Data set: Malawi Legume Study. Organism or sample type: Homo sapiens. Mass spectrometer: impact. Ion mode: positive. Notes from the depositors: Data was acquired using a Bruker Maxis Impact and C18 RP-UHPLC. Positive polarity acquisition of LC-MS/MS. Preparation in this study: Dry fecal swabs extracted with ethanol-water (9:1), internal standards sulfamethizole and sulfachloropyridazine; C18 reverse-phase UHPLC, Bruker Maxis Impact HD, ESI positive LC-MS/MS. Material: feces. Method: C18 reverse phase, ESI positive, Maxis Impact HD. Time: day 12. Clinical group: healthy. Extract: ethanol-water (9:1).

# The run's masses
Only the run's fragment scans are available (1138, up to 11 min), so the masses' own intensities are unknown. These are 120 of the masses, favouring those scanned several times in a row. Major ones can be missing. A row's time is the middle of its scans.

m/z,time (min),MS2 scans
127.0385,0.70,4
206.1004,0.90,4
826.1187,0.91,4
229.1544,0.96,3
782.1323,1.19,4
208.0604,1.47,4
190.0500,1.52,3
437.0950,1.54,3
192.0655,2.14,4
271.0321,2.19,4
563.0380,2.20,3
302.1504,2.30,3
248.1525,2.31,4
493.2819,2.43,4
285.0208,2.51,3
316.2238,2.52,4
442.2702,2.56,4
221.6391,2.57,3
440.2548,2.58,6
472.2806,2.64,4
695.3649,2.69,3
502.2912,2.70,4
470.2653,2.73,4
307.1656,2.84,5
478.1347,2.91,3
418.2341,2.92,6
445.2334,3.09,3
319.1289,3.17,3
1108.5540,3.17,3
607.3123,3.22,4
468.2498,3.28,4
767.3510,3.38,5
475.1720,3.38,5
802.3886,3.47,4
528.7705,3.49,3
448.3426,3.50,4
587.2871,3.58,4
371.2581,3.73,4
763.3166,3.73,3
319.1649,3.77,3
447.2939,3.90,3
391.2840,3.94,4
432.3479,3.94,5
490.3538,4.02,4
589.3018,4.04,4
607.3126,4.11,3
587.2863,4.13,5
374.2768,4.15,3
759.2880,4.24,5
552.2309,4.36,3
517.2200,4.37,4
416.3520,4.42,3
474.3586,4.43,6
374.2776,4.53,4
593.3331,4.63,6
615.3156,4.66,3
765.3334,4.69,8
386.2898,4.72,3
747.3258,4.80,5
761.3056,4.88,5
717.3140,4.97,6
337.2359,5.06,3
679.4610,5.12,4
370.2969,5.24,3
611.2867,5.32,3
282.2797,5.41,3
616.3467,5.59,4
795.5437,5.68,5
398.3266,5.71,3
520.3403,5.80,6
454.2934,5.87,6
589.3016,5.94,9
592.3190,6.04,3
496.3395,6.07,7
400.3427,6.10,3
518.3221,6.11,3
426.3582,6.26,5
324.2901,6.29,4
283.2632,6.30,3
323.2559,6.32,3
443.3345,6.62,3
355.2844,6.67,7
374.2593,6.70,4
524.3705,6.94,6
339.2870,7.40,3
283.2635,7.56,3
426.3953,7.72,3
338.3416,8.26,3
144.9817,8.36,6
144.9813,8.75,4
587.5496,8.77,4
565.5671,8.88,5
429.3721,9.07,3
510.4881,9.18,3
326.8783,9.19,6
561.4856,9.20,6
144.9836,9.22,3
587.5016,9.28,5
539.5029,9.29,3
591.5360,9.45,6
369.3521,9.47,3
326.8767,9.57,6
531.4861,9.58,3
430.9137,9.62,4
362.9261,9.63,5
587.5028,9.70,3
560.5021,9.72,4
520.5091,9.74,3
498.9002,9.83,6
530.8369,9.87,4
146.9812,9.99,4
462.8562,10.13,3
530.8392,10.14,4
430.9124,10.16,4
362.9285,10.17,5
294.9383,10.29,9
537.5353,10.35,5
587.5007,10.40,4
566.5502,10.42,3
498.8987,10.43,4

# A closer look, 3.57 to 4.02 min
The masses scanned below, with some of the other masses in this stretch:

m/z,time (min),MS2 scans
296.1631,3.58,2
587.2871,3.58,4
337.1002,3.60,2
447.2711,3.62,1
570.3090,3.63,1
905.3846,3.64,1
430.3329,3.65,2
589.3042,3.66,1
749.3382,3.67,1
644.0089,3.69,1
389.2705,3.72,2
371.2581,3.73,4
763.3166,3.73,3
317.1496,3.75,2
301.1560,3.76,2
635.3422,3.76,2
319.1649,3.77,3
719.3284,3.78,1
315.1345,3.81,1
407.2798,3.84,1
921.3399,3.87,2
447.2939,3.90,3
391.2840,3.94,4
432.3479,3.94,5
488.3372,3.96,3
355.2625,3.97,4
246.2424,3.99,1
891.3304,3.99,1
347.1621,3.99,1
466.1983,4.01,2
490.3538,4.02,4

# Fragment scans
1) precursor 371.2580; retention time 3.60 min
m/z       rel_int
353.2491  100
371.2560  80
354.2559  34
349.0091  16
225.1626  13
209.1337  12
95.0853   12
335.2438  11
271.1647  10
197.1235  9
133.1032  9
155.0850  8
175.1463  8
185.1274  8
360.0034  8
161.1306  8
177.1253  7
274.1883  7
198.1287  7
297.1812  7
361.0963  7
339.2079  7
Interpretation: Ion formula C24H35O3+; adduct and structure open. Confidence 0.93.
Peak formulas, by exact mass:
- 95.0853 C7H11+
- 155.0850 C12H11+
- 209.1337 C16H17+
- 225.1626 C17H21+
- 353.2491 C24H33O2+ loss of H2O
- 371.2560 C24H35O3+ precursor

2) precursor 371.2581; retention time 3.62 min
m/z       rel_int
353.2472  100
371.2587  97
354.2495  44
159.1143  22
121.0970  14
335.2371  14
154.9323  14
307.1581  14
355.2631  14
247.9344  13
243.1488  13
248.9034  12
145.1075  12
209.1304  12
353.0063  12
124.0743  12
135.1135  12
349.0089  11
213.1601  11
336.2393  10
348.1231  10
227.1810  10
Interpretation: Ion formula C24H35O3+; adduct and structure open. Some main peaks are unassigned, so the spectrum may be mixed.

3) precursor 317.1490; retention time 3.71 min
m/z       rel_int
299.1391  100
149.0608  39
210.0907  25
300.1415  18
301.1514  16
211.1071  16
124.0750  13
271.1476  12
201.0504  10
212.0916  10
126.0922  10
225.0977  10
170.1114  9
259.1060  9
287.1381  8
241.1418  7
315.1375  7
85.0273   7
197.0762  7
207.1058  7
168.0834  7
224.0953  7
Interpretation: Ion formula probably C17H21N2O4+. Confidence 0.59.
Peak formulas, by exact mass:
- 85.0273 C4H5O2+
- 124.0750 C7H10NO+
- 126.0922 C7H12NO+
- 210.0907 C14H12NO+
- 211.1071 C10H15N2O3+
- 212.0916 C10H14NO4+
- 259.1060 C14H15N2O3+ loss of C3H6O
- 287.1381 C16H19N2O3+ loss of CH2O
- 299.1391 C17H19N2O3+ loss of H2O

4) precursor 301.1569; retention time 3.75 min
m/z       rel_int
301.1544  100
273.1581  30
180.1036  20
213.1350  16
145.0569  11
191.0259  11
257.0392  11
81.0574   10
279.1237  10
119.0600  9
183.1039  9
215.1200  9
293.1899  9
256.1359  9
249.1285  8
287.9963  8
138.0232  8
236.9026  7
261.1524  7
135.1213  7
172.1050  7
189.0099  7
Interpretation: Ion formula probably C17H21N2O3+. Another ion of the same compound would help confirm this.

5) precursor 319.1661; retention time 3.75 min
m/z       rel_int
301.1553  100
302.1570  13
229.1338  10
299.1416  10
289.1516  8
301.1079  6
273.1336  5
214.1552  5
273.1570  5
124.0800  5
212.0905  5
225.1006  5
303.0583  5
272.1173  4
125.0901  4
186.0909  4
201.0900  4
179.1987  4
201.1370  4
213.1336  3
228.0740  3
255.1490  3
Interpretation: Ion C17H23N2O4+, likely [M+H]+ of C17H22N2O4; structure open. Confidence 0.83.
Peak formulas, by exact mass:
- 186.0909 C12H12NO+
- 201.0900 C13H13O2+
- 212.0905 C10H14NO4+
- 225.1006 C14H13N2O+
- 229.1338 C14H17N2O+ loss of C3H6O3
- 273.1570 C16H21N2O2+ loss of CH2O2
- 301.1553 C17H21N2O3+ loss of H2O

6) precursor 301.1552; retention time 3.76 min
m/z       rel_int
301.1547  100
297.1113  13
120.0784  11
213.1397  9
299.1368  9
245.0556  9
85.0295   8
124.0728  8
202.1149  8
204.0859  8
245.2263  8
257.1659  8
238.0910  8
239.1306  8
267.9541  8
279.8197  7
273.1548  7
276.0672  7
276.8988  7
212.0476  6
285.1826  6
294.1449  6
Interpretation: Ion formula probably C17H21N2O3+.

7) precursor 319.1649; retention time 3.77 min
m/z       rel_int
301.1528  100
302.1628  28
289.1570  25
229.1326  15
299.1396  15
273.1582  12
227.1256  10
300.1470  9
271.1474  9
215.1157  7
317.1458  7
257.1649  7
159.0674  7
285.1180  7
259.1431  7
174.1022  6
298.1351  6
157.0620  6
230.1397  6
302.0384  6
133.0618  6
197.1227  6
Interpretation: Ion C17H23N2O4+, likely [M+H]+ of C17H22N2O4; structure open. Confidence 0.82.
Peak formulas, by exact mass:
- 133.0618 C4H9N2O3+
- 227.1256 C12H19O4+ loss of C5H4N2
- 229.1326 C14H17N2O+ loss of C3H6O3
- 230.1397 C11H20NO4+ loss of C6H3N
- 257.1649 C16H21N2O+ loss of CH2O3
- 259.1431 C15H19N2O2+ loss of C2H4O2
- 273.1582 C16H21N2O2+ loss of CH2O2
- 301.1528 C17H21N2O3+ loss of H2O

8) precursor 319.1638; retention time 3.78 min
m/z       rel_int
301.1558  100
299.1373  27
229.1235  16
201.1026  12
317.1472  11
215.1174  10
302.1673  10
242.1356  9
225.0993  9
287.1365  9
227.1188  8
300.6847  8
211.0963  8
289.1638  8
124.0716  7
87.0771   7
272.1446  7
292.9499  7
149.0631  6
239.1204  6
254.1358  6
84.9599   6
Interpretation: Ion C17H23N2O4+, likely [M+H]+ of C17H22N2O4; structure open. This scan alone may not settle the call. Confidence 0.75.
Peak formulas, by exact mass:
- 201.1026 C12H13N2O+
- 211.0963 C11H15O4+
- 215.1174 C13H15N2O+
- 227.1188 C14H15N2O+ loss of C3H8O3
- 229.1235 C15H17O2+ loss of C2H6N2O2
- 287.1365 C16H19N2O3+ loss of CH4O
- 301.1558 C17H21N2O3+ loss of H2O

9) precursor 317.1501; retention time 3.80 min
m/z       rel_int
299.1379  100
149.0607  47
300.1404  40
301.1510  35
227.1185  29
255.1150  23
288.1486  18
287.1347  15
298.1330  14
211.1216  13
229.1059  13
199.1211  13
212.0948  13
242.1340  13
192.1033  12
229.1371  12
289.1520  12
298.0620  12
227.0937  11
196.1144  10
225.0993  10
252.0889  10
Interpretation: Ion C17H21N2O4+, likely [M+H]+ of C17H20N2O4; structure open. Confidence 0.83.
Peak formulas, by exact mass:
- 149.0607 C9H9O2+
- 199.1211 C13H15N2+
- 211.1216 C14H15N2+
- 227.1185 C14H15N2O+ loss of C3H6O3
- 289.1520 C16H21N2O3+ loss of CO
- 299.1379 C17H19N2O3+ loss of H2O

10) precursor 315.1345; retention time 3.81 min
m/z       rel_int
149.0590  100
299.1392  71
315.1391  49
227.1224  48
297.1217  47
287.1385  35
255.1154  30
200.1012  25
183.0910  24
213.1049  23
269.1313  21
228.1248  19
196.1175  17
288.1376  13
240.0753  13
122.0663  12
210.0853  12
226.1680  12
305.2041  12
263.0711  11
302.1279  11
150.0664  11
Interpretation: Ion C17H19N2O4+, likely [M+H]+ of C17H18N2O4; structure open.

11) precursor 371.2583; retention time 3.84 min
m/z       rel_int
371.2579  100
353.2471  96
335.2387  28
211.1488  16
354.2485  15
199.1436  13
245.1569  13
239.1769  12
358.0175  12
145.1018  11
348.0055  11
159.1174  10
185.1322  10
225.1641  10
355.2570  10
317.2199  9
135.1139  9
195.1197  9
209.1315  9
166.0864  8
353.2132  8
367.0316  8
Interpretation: Ion formula C24H35O3+; adduct and structure open. Confidence 1.00.
Peak formulas, by exact mass:
- 145.1018 C11H13+
- 159.1174 C12H15+
- 185.1322 C14H17+
- 209.1315 C16H17+
- 211.1488 C16H19+
- 225.1641 C17H21+
- 335.2387 C24H31O+ loss of 2 H2O
- 353.2471 C24H33O2+ loss of H2O
- 371.2579 C24H35O3+ precursor

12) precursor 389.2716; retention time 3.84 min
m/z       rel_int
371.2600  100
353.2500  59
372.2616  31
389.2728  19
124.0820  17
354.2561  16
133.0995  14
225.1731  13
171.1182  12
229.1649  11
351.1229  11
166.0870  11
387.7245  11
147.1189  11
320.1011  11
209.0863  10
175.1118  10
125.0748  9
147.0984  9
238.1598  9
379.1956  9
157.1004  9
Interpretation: Ion formula C24H37O4+; adduct and structure open. This scan alone may not settle the call.

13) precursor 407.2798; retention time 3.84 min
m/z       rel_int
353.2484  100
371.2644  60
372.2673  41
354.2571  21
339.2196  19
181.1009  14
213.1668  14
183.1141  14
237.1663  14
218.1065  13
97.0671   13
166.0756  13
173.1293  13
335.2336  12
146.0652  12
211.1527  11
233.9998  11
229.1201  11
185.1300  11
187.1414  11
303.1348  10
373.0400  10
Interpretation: Ion C24H39O5+, likely [M+H]+ of C24H38O5; structure open.

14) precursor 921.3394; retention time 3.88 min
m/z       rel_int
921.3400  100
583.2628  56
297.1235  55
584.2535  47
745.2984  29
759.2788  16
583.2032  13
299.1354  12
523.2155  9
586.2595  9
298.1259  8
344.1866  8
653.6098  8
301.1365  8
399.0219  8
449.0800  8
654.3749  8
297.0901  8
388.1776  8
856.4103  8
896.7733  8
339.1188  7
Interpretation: Ion formula probably C42H58NaO21+. This scan alone may not settle the call. Confidence 0.75.
Peak formulas, by exact mass:
- 297.1235 C20H18NaO+
- 299.1354 C11H23O9+
- 745.2984 C36H50NaO15+
- 759.2788 C36H48NaO16+
- 921.3400 C42H58NaO21+ precursor

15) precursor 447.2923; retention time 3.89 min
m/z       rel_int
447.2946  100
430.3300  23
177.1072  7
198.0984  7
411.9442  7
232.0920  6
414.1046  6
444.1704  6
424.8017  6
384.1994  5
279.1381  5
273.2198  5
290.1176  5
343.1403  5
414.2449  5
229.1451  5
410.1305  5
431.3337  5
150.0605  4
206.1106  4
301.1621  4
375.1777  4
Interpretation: Ion formula probably C21H44NaO8+. Another ion of the same compound would help confirm this.

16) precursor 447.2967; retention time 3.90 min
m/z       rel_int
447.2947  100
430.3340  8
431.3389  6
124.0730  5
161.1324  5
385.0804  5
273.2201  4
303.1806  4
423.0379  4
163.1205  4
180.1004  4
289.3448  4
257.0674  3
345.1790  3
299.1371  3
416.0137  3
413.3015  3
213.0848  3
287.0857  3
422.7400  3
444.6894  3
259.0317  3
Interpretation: Ion formula probably C21H44NaO8+. Another ion of the same compound would help confirm this.

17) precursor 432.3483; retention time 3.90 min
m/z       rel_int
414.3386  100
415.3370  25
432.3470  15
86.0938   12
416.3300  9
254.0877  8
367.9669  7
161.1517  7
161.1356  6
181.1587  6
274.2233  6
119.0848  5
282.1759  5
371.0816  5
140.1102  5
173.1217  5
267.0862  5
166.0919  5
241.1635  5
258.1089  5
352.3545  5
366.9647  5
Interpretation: Ion formula probably C27H46NO3+. Confidence 0.90.
Peak formulas, by exact mass:
- 119.0848 C9H11+
- 181.1587 C12H21O+
- 414.3386 C27H44NO2+ loss of H2O
- 432.3470 C27H46NO3+ precursor

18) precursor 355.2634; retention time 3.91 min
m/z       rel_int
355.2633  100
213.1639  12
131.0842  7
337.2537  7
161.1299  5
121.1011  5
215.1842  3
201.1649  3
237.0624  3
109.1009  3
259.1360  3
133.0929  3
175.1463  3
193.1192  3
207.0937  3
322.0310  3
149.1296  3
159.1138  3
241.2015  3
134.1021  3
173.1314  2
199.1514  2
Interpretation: Ion formula C24H35O2+; adduct and structure open. May be an in-source fragment.

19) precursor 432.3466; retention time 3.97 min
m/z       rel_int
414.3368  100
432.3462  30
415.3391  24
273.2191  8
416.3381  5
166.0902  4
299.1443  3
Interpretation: Ion formula C27H46NO3+; adduct and structure open. This scan alone may not settle the call. Confidence 0.97.
Peak formulas, by exact mass:
- 273.2191 C19H29O+
- 414.3368 C27H44NO2+ loss of H2O
- 432.3462 C27H46NO3+ precursor

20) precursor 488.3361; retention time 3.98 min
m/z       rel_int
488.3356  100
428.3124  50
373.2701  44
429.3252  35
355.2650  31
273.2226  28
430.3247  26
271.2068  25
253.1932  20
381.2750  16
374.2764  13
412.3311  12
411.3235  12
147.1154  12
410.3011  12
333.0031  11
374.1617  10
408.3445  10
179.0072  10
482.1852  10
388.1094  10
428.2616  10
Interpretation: Ion formula probably C29H46NO5+. This scan alone may not settle the call.

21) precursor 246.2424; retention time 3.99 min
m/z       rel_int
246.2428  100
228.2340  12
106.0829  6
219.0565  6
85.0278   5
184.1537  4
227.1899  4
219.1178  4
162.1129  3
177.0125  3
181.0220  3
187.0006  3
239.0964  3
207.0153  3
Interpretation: Ion formula C14H32NO2+; adduct and structure open.

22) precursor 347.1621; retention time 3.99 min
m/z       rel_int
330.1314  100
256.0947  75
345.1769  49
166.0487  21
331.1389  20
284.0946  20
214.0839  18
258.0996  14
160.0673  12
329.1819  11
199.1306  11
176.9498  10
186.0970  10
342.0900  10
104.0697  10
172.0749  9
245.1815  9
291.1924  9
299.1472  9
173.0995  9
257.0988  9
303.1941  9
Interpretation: Fragments with one fitting formula: 104.0697 C4H10NO2+.

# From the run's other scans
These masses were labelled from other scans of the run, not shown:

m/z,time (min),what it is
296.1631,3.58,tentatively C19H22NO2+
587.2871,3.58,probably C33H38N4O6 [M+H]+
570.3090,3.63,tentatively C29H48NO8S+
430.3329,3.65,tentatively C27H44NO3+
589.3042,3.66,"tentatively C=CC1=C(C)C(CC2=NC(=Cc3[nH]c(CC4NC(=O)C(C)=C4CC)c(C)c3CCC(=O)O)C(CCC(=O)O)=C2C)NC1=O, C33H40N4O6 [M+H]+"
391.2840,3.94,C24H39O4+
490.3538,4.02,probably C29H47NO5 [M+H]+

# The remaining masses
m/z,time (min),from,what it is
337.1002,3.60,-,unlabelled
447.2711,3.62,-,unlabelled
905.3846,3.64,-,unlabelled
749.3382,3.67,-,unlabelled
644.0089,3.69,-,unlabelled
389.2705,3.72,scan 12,probably C24H37O4+
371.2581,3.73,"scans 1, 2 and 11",C24H35O3+
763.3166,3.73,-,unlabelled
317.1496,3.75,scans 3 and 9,probably C17H20N2O4 [M+H]+
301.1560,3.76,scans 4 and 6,tentatively C17H21N2O3+
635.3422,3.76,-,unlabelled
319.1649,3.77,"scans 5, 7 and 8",probably C17H22N2O4 [M+H]+
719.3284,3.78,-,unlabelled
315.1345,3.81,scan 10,probably C17H18N2O4 [M+H]+
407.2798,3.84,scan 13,probably C24H38O5 [M+H]+
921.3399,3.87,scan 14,tentatively C42H58NaO21+
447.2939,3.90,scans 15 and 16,tentatively C21H44NaO8+
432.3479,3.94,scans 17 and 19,tentatively C27H46NO3+
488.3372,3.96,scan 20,tentatively C29H46NO5+
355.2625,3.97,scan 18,probably C24H35O2+
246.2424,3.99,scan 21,probably C14H32NO2+
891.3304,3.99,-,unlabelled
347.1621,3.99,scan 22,unlabelled
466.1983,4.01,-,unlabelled